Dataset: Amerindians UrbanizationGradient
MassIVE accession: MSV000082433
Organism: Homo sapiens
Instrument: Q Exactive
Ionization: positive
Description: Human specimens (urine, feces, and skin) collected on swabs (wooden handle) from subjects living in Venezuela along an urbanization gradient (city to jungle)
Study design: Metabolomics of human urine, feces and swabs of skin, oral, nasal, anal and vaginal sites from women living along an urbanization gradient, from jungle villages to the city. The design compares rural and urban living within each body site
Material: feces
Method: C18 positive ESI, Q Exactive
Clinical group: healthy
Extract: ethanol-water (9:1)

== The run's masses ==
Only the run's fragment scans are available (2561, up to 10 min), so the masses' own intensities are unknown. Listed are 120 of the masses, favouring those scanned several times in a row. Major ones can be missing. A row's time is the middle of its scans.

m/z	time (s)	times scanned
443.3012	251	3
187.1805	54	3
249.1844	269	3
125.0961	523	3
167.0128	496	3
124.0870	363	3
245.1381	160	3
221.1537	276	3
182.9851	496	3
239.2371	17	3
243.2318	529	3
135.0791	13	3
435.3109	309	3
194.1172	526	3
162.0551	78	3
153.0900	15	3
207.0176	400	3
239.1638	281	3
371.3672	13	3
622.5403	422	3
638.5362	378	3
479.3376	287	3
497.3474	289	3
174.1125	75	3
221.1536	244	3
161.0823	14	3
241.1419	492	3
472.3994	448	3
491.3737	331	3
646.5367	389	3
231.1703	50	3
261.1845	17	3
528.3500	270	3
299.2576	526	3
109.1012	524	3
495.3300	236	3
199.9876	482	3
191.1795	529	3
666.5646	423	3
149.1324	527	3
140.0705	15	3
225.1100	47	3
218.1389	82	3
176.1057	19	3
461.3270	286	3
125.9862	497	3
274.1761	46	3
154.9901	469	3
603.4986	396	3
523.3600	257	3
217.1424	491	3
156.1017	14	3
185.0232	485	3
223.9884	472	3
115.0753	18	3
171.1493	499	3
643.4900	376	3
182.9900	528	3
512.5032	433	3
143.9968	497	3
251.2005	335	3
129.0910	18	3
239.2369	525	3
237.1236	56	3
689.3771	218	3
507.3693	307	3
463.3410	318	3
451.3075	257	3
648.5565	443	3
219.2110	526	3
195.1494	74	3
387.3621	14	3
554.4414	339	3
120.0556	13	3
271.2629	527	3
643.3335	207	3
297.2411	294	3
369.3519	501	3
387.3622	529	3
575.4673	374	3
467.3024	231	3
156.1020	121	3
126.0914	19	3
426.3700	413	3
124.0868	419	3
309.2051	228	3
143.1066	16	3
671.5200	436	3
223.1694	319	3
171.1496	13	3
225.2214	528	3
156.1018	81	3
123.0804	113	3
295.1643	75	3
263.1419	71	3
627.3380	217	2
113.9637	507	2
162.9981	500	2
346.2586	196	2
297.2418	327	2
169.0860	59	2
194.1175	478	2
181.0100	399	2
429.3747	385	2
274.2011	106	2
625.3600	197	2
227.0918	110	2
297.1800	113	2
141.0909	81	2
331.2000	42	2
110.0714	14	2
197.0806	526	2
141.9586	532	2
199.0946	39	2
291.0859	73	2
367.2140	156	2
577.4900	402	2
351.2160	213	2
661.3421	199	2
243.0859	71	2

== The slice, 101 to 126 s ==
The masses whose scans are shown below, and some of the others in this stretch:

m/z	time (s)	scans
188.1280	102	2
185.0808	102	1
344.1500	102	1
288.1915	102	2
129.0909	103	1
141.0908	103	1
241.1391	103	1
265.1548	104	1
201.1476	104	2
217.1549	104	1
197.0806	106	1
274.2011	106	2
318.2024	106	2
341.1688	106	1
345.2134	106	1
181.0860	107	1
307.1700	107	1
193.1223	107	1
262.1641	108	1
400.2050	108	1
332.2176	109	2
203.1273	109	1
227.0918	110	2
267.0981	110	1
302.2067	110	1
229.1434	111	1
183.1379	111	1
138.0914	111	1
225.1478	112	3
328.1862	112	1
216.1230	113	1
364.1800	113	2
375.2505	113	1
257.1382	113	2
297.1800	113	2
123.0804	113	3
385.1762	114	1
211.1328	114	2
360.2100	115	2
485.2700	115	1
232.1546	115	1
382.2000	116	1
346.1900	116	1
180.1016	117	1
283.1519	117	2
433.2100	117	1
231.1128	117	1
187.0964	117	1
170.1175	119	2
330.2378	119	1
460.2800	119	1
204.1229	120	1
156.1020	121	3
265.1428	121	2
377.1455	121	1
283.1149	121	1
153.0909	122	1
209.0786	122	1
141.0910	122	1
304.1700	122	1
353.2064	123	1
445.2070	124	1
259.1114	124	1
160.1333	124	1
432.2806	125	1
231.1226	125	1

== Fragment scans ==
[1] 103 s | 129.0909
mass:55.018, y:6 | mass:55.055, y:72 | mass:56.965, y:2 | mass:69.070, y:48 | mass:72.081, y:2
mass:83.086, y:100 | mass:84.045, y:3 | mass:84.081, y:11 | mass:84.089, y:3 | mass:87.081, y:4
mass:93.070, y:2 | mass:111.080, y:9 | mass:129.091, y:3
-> [M+H]+ of 5-propyloxolan-2-one (C7H12O2); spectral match. CCCC1CCC(=O)O1. Compound class: Organoheterocyclic compounds / Lactones.
Assigned peaks:
  55.018 C3H3O+ (loss of C4H10O)
  55.055 C4H7+ (loss of C3H6O2)
  69.070 C5H9+ (loss of C2H4O2)
  83.086 C6H11+ (loss of CH2O2)
  87.081 C5H11O+ (loss of C2H2O)
  93.070 C7H9+ (loss of 2 H2O)
  111.080 C7H11O+ (loss of H2O)
  129.091 C7H13O2+ (precursor)

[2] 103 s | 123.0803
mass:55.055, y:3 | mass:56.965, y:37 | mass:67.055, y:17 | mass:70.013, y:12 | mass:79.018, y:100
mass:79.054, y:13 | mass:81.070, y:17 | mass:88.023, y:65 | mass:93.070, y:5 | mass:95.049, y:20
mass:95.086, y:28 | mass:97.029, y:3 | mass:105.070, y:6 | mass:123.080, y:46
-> Ion C8H11O+, likely [M+H]+ of C8H10O; structure open.
Assigned peaks:
  67.055 C5H7+ (loss of C3H4O)
  79.018 C5H3O+ (loss of C3H8)
  79.054 C6H7+ (loss of C2H4O)
  81.070 C6H9+ (loss of C2H2O)
  93.070 C7H9+ (loss of CH2O)
  95.049 C6H7O+ (loss of C2H4)
  95.086 C7H11+ (loss of CO)
  105.070 C8H9+ (loss of H2O)
  123.080 C8H11O+ (precursor)

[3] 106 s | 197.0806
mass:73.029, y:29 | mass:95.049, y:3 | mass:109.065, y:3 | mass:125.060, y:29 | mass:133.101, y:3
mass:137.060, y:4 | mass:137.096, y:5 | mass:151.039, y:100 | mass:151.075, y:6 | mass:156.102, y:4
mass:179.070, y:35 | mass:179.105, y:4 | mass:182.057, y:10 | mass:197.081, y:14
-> Composition C10H13O4+; not identified further. Class: Organooxygen compounds.
Assigned peaks:
  73.029 C3H5O2+
  125.060 C7H9O2+ (loss of C3H4O2)
  151.039 C8H7O3+ (loss of C2H6O)
  151.075 C9H11O2+ (loss of CH2O2)
  179.070 C10H11O3+ (loss of H2O)
  182.057 C9H10O4+•
  197.081 C10H13O4+ (precursor)

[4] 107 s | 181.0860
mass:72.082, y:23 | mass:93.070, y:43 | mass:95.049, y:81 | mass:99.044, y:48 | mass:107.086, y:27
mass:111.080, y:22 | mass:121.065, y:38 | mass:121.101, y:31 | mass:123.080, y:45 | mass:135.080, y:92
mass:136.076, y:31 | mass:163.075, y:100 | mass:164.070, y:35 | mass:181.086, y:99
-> Composition C10H13O3+; not identified further.
Assigned peaks:
  93.070 C7H9+ (loss of C3H4O3)
  95.049 C6H7O+ (loss of C4H6O2)
  99.044 C5H7O2+ (loss of C5H6O)
  107.086 C8H11+ (loss of C2H2O3)
  111.080 C7H11O+ (loss of C3H2O2)
  121.065 C8H9O+ (loss of C2H4O2)
  123.080 C8H11O+ (loss of C2H2O2)
  135.080 C9H11O+ (loss of CH2O2)
  163.075 C10H11O2+ (loss of H2O)
  181.086 C10H13O3+ (precursor)

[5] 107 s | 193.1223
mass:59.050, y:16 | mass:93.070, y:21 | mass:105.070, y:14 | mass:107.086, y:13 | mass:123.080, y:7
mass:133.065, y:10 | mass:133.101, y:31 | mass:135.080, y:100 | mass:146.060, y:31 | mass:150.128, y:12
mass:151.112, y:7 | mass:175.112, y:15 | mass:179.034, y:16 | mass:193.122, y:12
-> Composition C12H17O2+; not identified further.
Assigned peaks:
  59.050 C3H7O+
  93.070 C7H9+
  105.070 C8H9+ (loss of C4H8O2)
  107.086 C8H11+ (loss of C4H6O2)
  123.080 C8H11O+ (loss of C4H6O)
  133.065 C9H9O+ (loss of C3H8O)
  135.080 C9H11O+ (loss of C3H6O)
  151.112 C10H15O+ (loss of C2H2O)
  175.112 C12H15O+ (loss of H2O)
  193.122 C12H17O2+ (precursor)

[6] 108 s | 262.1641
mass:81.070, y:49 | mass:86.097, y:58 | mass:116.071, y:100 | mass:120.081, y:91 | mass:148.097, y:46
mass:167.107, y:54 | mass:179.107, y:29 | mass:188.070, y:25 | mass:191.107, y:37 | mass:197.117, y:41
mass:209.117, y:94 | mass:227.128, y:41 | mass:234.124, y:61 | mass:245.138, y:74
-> Composition C12H24NO5+; not identified further.
Assigned peaks:
  81.070 C6H9+
  167.107 C10H15O2+
  179.107 C11H15O2+
  191.107 C12H15O2+
  197.117 C11H17O3+
  209.117 C12H17O3+ (loss of 2 H2O + NH3)
  227.128 C12H19O4+ (loss of H2O + NH3)
  245.138 C12H21O5+ (loss of NH3)

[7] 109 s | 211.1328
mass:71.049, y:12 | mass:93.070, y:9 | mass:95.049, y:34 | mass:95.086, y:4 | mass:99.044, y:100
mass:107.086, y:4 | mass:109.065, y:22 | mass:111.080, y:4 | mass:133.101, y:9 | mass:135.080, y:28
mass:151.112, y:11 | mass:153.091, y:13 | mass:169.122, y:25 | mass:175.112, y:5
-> Composition C12H19O3+; not identified further.
Assigned peaks:
  71.049 C4H7O+
  93.070 C7H9+
  95.049 C6H7O+
  95.086 C7H11+
  99.044 C5H7O2+
  107.086 C8H11+
  109.065 C7H9O+
  111.080 C7H11O+
  135.080 C9H11O+ (loss of C3H8O2)
  151.112 C10H15O+ (loss of C2H4O2)
  153.091 C9H13O2+ (loss of C3H6O)
  169.122 C10H17O2+ (loss of C2H2O)
  175.112 C12H15O+ (loss of 2 H2O)

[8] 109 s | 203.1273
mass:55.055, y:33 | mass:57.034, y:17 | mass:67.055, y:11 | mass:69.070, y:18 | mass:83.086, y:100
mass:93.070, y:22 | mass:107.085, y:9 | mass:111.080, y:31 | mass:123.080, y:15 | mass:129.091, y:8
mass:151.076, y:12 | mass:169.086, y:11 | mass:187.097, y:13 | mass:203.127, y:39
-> Composition C10H19O4+; not identified further.
Assigned peaks:
  55.055 C4H7+
  57.034 C3H5O+
  67.055 C5H7+
  69.070 C5H9+
  83.086 C6H11+
  93.070 C7H9+
  107.085 C8H11+
  111.080 C7H11O+ (loss of C3H8O3)
  123.080 C8H11O+
  129.091 C7H13O2+ (loss of C3H6O2)
  151.076 C9H11O2+
  169.086 C9H13O3+
  187.097 C9H15O4+ (loss of CH4)
  203.127 C10H19O4+ (precursor)

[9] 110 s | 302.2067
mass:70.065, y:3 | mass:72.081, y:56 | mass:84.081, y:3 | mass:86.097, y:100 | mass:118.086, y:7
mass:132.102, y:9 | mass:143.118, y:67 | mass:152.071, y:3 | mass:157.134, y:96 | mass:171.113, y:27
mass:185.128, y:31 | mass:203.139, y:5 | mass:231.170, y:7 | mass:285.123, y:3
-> Ion C14H28N3O4+, likely [M+H]+ of C14H27N3O4; structure open.
Assigned peaks:
  72.081 C4H10N+
  86.097 C5H12N+
  118.086 C5H12NO2+
  132.102 C6H14NO2+
  143.118 C7H15N2O+
  157.134 C8H17N2O+
  171.113 C8H15N2O2+
  185.128 C9H17N2O2+
  203.139 C9H19N2O3+ (loss of C5H9NO)
  231.170 C11H23N2O3+ (loss of C3H5NO)

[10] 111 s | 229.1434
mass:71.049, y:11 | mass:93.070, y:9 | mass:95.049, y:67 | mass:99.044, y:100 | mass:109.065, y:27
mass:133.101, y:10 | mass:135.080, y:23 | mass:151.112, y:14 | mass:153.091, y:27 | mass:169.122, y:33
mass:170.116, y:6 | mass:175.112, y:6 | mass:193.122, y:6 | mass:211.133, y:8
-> Ion C12H21O4+, likely [M+H]+ of C12H20O4; structure open.
Assigned peaks:
  71.049 C4H7O+
  93.070 C7H9+
  95.049 C6H7O+
  99.044 C5H7O2+
  109.065 C7H9O+
  135.080 C9H11O+
  151.112 C10H15O+ (loss of C2H6O3)
  153.091 C9H13O2+ (loss of C3H8O2)
  169.122 C10H17O2+ (loss of C2H4O2)
  175.112 C12H15O+ (loss of 3 H2O)
  193.122 C12H17O2+ (loss of 2 H2O)
  211.133 C12H19O3+ (loss of H2O)

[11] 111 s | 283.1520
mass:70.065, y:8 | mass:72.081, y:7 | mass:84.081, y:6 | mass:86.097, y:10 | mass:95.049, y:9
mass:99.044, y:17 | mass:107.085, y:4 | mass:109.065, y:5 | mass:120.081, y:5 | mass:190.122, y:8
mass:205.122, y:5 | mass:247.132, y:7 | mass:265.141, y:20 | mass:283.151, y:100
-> Precursor loses H2O to 265.141, 2 H2O to 247.132. By mass alone: 120.081 C8H10N+, 107.085 C8H11+, 86.097 C5H12N+, 84.081 C5H10N+, 72.081 C4H10N+, 70.065 C4H8N+. Formula: undetermined. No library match.

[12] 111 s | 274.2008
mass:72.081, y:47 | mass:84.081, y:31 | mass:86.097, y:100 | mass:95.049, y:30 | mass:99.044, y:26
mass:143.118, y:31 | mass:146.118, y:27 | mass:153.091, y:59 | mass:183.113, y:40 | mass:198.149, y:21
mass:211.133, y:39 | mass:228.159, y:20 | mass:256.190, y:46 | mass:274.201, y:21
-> Appears at about the same time as scan 1, and the two masses fit one molecule, C7H12O2, as [M+H]+ there and [2M+NH4]+ here. So this ion is probably C14H28NO4+.
Assigned peaks:
  72.081 C4H10N+
  84.081 C5H10N+
  86.097 C5H12N+
  95.049 C6H7O+
  99.044 C5H7O2+
  146.118 C7H16NO2+
  198.149 C11H20NO2+ (loss of C3H8O2)
  211.133 C12H19O3+
  228.159 C12H22NO3+ (loss of C2H6O)
  256.190 C14H26NO3+ (loss of H2O)
  274.201 C14H28NO4+ (precursor)

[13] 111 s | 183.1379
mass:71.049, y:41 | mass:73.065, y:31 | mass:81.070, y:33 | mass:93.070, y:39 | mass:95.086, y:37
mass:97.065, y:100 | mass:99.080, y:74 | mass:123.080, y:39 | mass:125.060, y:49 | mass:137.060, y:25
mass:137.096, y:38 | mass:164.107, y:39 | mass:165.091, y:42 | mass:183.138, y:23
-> Composition C11H19O2+; not identified further.
Assigned peaks:
  71.049 C4H7O+
  73.065 C4H9O+
  81.070 C6H9+
  93.070 C7H9+ (loss of C4H10O2)
  95.086 C7H11+ (loss of C4H8O2)
  97.065 C6H9O+ (loss of C5H10O)
  99.080 C6H11O+ (loss of C5H8O)
  123.080 C8H11O+ (loss of C3H8O)
  125.060 C7H9O2+ (loss of C4H10)
  137.096 C9H13O+ (loss of C2H6O)
  183.138 C11H19O2+ (precursor)

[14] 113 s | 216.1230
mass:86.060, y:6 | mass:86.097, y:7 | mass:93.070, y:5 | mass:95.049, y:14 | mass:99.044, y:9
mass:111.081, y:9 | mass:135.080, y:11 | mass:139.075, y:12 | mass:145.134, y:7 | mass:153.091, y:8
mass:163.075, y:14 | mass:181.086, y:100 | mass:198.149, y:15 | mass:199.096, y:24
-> Ion C10H18NO4+, likely [M+NH4]+ of C10H14O4; structure open.
Assigned peaks:
  93.070 C7H9+
  95.049 C6H7O+
  99.044 C5H7O2+
  111.081 C7H11O+
  135.080 C9H11O+
  139.075 C8H11O2+ (loss of C2H7NO2)
  153.091 C9H13O2+ (loss of CH5NO2)
  163.075 C10H11O2+ (loss of 2 H2O + NH3)
  181.086 C10H13O3+ (loss of H2O + NH3)
  199.096 C10H15O4+ (loss of NH3)
Structure candidates for C10H14O4 [M+NH4]+, most likely first:
  1-(2-methyl-5-oxooxolan-2-yl)pentane-1,4-dione, CC(=O)CCC(=O)C1(C)CCC(=O)O1 (0.15)
  5-methyl-5-[(5-oxooxolan-2-yl)methyl]oxolan-2-one, CC1(CC2CCC(=O)O2)CCC(=O)O1 (0.03)
  other (0.82)

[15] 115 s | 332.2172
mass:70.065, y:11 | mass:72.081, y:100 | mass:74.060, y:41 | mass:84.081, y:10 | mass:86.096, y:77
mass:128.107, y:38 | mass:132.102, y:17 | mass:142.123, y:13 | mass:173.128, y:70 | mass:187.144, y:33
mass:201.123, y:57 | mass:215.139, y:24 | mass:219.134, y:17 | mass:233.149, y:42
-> Ion C15H30N3O5+, likely [M+H]+ of C15H29N3O5; structure open. Class: Polypeptides.
Assigned peaks:
  70.065 C4H8N+
  72.081 C4H10N+
  74.060 C3H8NO+
  84.081 C5H10N+
  86.096 C5H12N+
  128.107 C7H14NO+
  132.102 C6H14NO2+
  142.123 C8H16NO+
  173.128 C8H17N2O2+
  187.144 C9H19N2O2+
  201.123 C9H17N2O3+
  215.139 C10H19N2O3+
  219.134 C9H19N2O4+
  233.149 C10H21N2O4+ (loss of C5H9NO)
Structure candidates for C15H29N3O5 [M+H]+, most likely first:
  Leu-Thr-Val, CC(C)CC(N)C(=O)NC(C(=O)NC(C(=O)O)C(C)C)C(C)O (0.07)
  Val-Thr-Leu, CC(C)CC(NC(=O)C(NC(=O)C(N)C(C)C)C(C)O)C(=O)O (0.07)
  other (0.86)

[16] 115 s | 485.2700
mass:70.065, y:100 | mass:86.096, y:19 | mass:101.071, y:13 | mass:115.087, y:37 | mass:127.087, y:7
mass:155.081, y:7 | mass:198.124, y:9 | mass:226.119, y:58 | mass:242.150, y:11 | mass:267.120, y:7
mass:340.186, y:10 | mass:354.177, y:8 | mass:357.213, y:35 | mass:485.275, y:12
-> Ion C21H37N6O7+, likely [M+H]+ of C21H36N6O7; structure open. Class: Polypeptides.
Assigned peaks:
  70.065 C4H8N+
  86.096 C5H12N+
  101.071 C4H9N2O+
  115.087 C5H11N2O+
  127.087 C6H11N2O+
  155.081 C7H11N2O2+
  198.124 C9H16N3O2+
  226.119 C10H16N3O3+
  242.150 C11H20N3O3+
  340.186 C16H26N3O5+
  354.177 C15H24N5O5+
  357.213 C16H29N4O5+
  485.275 C21H37N6O7+ (precursor)

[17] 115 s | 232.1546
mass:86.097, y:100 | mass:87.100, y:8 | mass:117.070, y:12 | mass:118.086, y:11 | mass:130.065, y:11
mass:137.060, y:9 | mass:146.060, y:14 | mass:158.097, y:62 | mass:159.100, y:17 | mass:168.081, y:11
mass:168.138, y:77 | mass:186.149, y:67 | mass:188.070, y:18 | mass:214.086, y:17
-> Composition C11H22NO4+; not identified further. Class: Carboxylic acids and derivatives.
Assigned peaks:
  86.097 C5H12N+
  117.070 C9H9+
  118.086 C5H12NO2+
  130.065 C9H8N+
  137.060 C8H9O2+
  168.138 C10H18NO+ (loss of CH2O2 + H2O)
  186.149 C10H20NO2+ (loss of CH2O2)

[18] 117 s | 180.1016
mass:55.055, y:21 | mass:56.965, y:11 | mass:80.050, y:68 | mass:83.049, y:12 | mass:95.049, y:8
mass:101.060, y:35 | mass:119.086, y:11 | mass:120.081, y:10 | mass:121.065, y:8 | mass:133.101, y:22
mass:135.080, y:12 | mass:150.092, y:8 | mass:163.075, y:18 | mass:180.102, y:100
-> Composition C10H14NO2+; not identified further.
Assigned peaks:
  55.055 C4H7+
  80.050 C5H6N+
  83.049 C5H7O+ (loss of C5H7NO)
  95.049 C6H7O+ (loss of C4H7NO)
  101.060 C5H9O2+ (loss of C5H5N)
  119.086 C9H11+ (loss of CH3NO2)
  120.081 C8H10N+ (loss of C2H4O2)
  121.065 C8H9O+ (loss of C2H5NO)
  135.080 C9H11O+ (loss of CH3NO)
  150.092 C9H12NO+ (loss of CH2O)
  163.075 C10H11O2+ (loss of NH3)
  180.102 C10H14NO2+ (precursor)

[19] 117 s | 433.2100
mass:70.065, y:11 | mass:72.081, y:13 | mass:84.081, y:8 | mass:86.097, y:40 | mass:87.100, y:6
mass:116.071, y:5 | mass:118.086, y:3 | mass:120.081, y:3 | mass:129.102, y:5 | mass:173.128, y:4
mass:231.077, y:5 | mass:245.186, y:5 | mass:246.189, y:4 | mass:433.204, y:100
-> By mass alone: 120.081 C8H10N+, 118.086 C5H12NO2+, 116.071 C5H10NO2+, 86.097 C5H12N+, 84.081 C5H10N+, 72.081 C4H10N+, 70.065 C4H8N+. Formula: undetermined. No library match.

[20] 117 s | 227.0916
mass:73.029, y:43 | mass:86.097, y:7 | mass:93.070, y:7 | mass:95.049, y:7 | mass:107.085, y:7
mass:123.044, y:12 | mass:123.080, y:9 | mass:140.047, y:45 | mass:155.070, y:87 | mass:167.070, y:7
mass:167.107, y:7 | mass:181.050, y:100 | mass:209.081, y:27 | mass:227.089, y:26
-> Ion C11H15O5+, likely [M+H]+ of C11H14O5; structure open. Class: Organooxygen compounds.
Assigned peaks:
  73.029 C3H5O2+
  93.070 C7H9+
  95.049 C6H7O+
  107.085 C8H11+
  123.044 C7H7O2+
  123.080 C8H11O+
  140.047 C7H8O3+•
  155.070 C8H11O3+ (loss of C3H4O2)
  167.070 C9H11O3+ (loss of C2H4O2)
  181.050 C9H9O4+ (loss of C2H6O)
  209.081 C11H13O4+ (loss of H2O)
Structure candidates for C11H14O5 [M+H]+, most likely first:
  COc1cc(C(=O)CCO)cc(OC)c1O (0.44)
  COc1cc(C(=O)CCO)cc(CO)c1O (0.03)
  other (0.53)

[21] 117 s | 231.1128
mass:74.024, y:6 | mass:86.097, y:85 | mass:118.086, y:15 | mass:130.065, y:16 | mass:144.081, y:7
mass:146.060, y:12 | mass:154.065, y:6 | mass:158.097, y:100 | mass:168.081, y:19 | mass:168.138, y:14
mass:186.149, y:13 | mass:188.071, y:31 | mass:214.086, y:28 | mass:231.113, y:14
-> Tentative: Tetrahydroharman-3-carboxylic acid (C13H14N2O2, [M+H]+), CC1NC(C(=O)O)Cc2c1[nH]c1ccccc21, or a close isomer. Class: Harmala alkaloids.
Assigned peaks:
  74.024 C2H4NO2+
  130.065 C9H8N+
  144.081 C10H10N+ (loss of C3H5NO2)
  146.060 C9H8NO+ (loss of C4H7NO)
  154.065 C11H8N+ (loss of C2H7NO2)
  158.097 C11H12N+ (loss of C2H3NO2)
  168.081 C12H10N+ (loss of CH5NO2)
  188.071 C11H10NO2+ (loss of C2H5N)
  214.086 C13H12NO2+ (loss of NH3)
  231.113 C13H15N2O2+ (precursor)

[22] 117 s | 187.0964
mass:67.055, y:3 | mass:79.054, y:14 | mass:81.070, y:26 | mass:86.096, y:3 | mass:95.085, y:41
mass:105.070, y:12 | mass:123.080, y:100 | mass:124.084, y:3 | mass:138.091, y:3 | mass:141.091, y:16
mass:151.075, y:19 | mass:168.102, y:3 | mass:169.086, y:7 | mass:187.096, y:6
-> Composition C9H15O4+; not identified further.
Assigned peaks:
  79.054 C6H7+
  81.070 C6H9+
  95.085 C7H11+ (loss of C2H4O4)
  105.070 C8H9+
  123.080 C8H11O+ (loss of CH2O2 + H2O)
  141.091 C8H13O2+ (loss of CH2O2)
  151.075 C9H11O2+ (loss of 2 H2O)
  169.086 C9H13O3+ (loss of H2O)
  187.096 C9H15O4+ (precursor)

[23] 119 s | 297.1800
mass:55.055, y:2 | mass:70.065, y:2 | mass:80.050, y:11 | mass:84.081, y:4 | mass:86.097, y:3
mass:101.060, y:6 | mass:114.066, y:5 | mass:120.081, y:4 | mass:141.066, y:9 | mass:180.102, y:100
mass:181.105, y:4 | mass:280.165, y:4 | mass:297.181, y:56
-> Tentative composition C15H25N2O4+. The call may need more than this one scan.
Assigned peaks:
  80.050 C5H6N+
  101.060 C5H9O2+
  141.066 C6H9N2O2+
  180.102 C10H14NO2+
  297.181 C15H25N2O4+ (precursor)

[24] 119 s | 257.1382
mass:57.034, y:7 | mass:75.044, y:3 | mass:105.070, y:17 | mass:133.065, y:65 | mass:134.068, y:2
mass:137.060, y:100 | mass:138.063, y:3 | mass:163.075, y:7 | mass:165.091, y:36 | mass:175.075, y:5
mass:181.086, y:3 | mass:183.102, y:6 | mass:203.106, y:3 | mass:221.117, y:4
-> Composition C13H21O5+; not identified further. Class: Phenol ethers.
Assigned peaks:
  57.034 C3H5O+
  105.070 C8H9+
  133.065 C9H9O+
  137.060 C8H9O2+
  163.075 C10H11O2+
  165.091 C10H13O2+ (loss of C3H8O3)
  175.075 C11H11O2+
  183.102 C10H15O3+ (loss of C3H6O2)

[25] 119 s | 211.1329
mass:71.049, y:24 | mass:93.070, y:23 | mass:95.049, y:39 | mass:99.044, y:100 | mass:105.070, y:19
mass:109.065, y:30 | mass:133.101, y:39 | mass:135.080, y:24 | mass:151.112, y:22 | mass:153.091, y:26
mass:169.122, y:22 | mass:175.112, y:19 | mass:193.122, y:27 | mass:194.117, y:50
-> Ion C12H19O3+, likely [M+H]+ of C12H18O3; structure open.
Assigned peaks:
  71.049 C4H7O+
  93.070 C7H9+
  95.049 C6H7O+
  99.044 C5H7O2+
  105.070 C8H9+
  109.065 C7H9O+
  135.080 C9H11O+ (loss of C3H8O2)
  151.112 C10H15O+ (loss of C2H4O2)
  153.091 C9H13O2+ (loss of C3H6O)
  169.122 C10H17O2+ (loss of C2H2O)
  175.112 C12H15O+ (loss of 2 H2O)
  193.122 C12H17O2+ (loss of H2O)
Structure candidates for C12H18O3 [M+H]+, most likely first:
  Jasmonic acid, CCC=CCC1C(=O)CCC1CC(=O)O (0.05)
  1-cyclohexylhexane-1,2,5-trione, CC(=O)CCC(=O)C(=O)C1CCCCC1 (0.04)
  other (0.91)

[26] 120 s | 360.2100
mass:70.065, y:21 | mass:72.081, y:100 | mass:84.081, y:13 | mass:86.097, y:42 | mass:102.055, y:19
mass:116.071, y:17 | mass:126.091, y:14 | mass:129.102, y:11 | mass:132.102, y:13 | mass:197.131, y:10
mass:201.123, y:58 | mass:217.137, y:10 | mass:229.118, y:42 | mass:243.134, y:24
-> Ion C16H30N3O6+, likely [M+H]+ of C16H29N3O6; structure open.
Assigned peaks:
  70.065 C4H8N+
  72.081 C4H10N+
  84.081 C5H10N+
  86.097 C5H12N+
  102.055 C4H8NO2+
  116.071 C5H10NO2+
  126.091 C7H12NO+
  129.102 C6H13N2O+
  132.102 C6H14NO2+
  201.123 C9H17N2O3+
  229.118 C10H17N2O4+
  243.134 C11H19N2O4+
Structure candidates for C16H29N3O6 [M+H]+, most likely first:
  Val-Glu-Ile, CCC(C)C(NC(=O)C(CCC(=O)O)NC(=O)C(N)C(C)C)C(=O)O (0.07)
  Glu-Val-Ile, CCC(C)C(NC(=O)C(NC(=O)C(N)CCC(=O)O)C(C)C)C(=O)O (0.03)
  other (0.90)

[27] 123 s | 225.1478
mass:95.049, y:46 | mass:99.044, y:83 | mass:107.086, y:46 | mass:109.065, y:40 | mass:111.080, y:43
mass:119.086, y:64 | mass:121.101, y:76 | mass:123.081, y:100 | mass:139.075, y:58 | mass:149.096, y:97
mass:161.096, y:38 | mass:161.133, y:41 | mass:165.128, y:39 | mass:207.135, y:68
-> Composition C13H21O3+; not identified further.
Assigned peaks:
  95.049 C6H7O+
  99.044 C5H7O2+
  107.086 C8H11+
  109.065 C7H9O+
  111.080 C7H11O+
  119.086 C9H11+
  123.081 C8H11O+
  139.075 C8H11O2+ (loss of C5H10O)
  149.096 C10H13O+ (loss of C3H8O2)
  161.096 C11H13O+
  161.133 C12H17+ (loss of CH2O2 + H2O)
  165.128 C11H17O+ (loss of C2H4O2)

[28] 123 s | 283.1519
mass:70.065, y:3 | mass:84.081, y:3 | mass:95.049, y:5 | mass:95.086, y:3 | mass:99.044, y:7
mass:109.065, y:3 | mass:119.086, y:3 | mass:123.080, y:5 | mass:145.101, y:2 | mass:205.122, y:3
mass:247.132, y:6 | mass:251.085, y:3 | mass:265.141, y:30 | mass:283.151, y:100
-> Precursor loses H2O to 265.141, 2 H2O to 247.132. By mass alone: 145.101 C11H13+, 119.086 C9H11+, 95.086 C7H11+, 84.081 C5H10N+, 70.065 C4H8N+. Formula: undetermined. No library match.

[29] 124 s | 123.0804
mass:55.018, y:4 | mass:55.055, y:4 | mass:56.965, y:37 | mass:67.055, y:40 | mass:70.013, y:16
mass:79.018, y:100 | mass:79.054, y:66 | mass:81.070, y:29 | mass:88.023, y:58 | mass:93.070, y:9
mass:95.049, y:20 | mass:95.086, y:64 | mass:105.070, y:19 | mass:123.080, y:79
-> Ion C8H11O+, likely [M+H]+ of C8H10O; structure open.
Assigned peaks:
  55.018 C3H3O+ (loss of C5H8)
  55.055 C4H7+ (loss of C4H4O)
  67.055 C5H7+ (loss of C3H4O)
  79.018 C5H3O+ (loss of C3H8)
  79.054 C6H7+ (loss of C2H4O)
  81.070 C6H9+ (loss of C2H2O)
  93.070 C7H9+ (loss of CH2O)
  95.049 C6H7O+ (loss of C2H4)
  95.086 C7H11+ (loss of CO)
  105.070 C8H9+ (loss of H2O)
  123.080 C8H11O+ (precursor)

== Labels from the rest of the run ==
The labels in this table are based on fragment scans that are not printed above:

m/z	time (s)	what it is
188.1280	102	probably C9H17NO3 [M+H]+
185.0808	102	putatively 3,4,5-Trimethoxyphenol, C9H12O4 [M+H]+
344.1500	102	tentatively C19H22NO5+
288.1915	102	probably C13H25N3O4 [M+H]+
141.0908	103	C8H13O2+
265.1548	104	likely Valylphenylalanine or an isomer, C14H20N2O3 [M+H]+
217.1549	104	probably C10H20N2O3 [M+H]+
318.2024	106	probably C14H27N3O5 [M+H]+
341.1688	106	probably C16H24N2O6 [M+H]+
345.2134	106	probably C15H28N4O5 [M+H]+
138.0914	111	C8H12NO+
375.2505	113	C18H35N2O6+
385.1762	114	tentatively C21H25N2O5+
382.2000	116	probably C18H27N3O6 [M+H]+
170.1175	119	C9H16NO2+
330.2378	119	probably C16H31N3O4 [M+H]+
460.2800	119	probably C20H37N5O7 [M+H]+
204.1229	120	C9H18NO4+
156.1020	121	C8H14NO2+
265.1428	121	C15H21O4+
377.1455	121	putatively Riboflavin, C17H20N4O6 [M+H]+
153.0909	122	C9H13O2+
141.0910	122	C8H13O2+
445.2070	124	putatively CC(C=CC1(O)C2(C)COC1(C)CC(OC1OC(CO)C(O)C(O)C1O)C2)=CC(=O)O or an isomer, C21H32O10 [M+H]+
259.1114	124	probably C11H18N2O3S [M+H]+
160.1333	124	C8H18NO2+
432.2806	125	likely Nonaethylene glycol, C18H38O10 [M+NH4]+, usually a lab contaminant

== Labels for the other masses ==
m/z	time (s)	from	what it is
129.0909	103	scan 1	putatively 5-propyloxolan-2-one, C7H12O2 [M+H]+
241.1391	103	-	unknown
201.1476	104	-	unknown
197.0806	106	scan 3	C10H13O4+
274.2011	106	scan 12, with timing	probably [2M+NH4]+ of the molecule that gives 129.0909 (putatively 5-propyloxolan-2-one)
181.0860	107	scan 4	C10H13O3+
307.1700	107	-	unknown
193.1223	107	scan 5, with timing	probably [M+H-2H2O]+ of the molecule that gives 229.1434 (C12H20O4)
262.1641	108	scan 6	C12H24NO5+
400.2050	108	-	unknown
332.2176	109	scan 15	probably C15H29N3O5 [M+H]+
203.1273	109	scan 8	C10H19O4+
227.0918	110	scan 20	probably C11H14O5 [M+H]+
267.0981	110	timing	probably [M+K]+ of the molecule that gives 229.1434 (C12H20O4)
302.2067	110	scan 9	probably C14H27N3O4 [M+H]+
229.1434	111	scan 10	probably C12H20O4 [M+H]+
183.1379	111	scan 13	C11H19O2+
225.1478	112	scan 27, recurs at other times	C13H21O3+ (perhaps background, or a peak's tail)
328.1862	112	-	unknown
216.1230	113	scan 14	probably C10H14O4 [M+NH4]+
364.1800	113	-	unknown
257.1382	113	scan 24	C13H21O5+
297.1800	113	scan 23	tentatively C15H25N2O4+
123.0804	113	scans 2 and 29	probably C8H10O [M+H]+
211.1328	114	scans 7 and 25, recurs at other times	probably C12H18O3 [M+H]+ (perhaps background, or a peak's tail)
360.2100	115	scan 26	probably C16H29N3O6 [M+H]+
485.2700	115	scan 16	probably C21H36N6O7 [M+H]+
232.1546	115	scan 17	C11H22NO4+
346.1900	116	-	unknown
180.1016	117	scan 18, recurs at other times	C10H14NO2+ (perhaps background, or a peak's tail)
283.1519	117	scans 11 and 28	unknown
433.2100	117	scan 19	unknown
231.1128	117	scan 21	tentatively Tetrahydroharman-3-carboxylic acid or an isomer, C13H14N2O2 [M+H]+
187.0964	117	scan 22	C9H15O4+
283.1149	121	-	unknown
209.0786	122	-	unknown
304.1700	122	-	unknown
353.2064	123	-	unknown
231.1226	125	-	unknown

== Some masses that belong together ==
- At 103 s, 2 masses probably come from one molecule, putatively 5-propyloxolan-2-one (C7H12O2): 129.0909 [M+H]+ and 274.2011 [2M+NH4]+.
- At 111 s, 3 masses probably come from one molecule, C12H20O4: 229.1434 [M+H]+, 267.0981 [M+K]+ and 193.1223 [M+H-2H2O]+.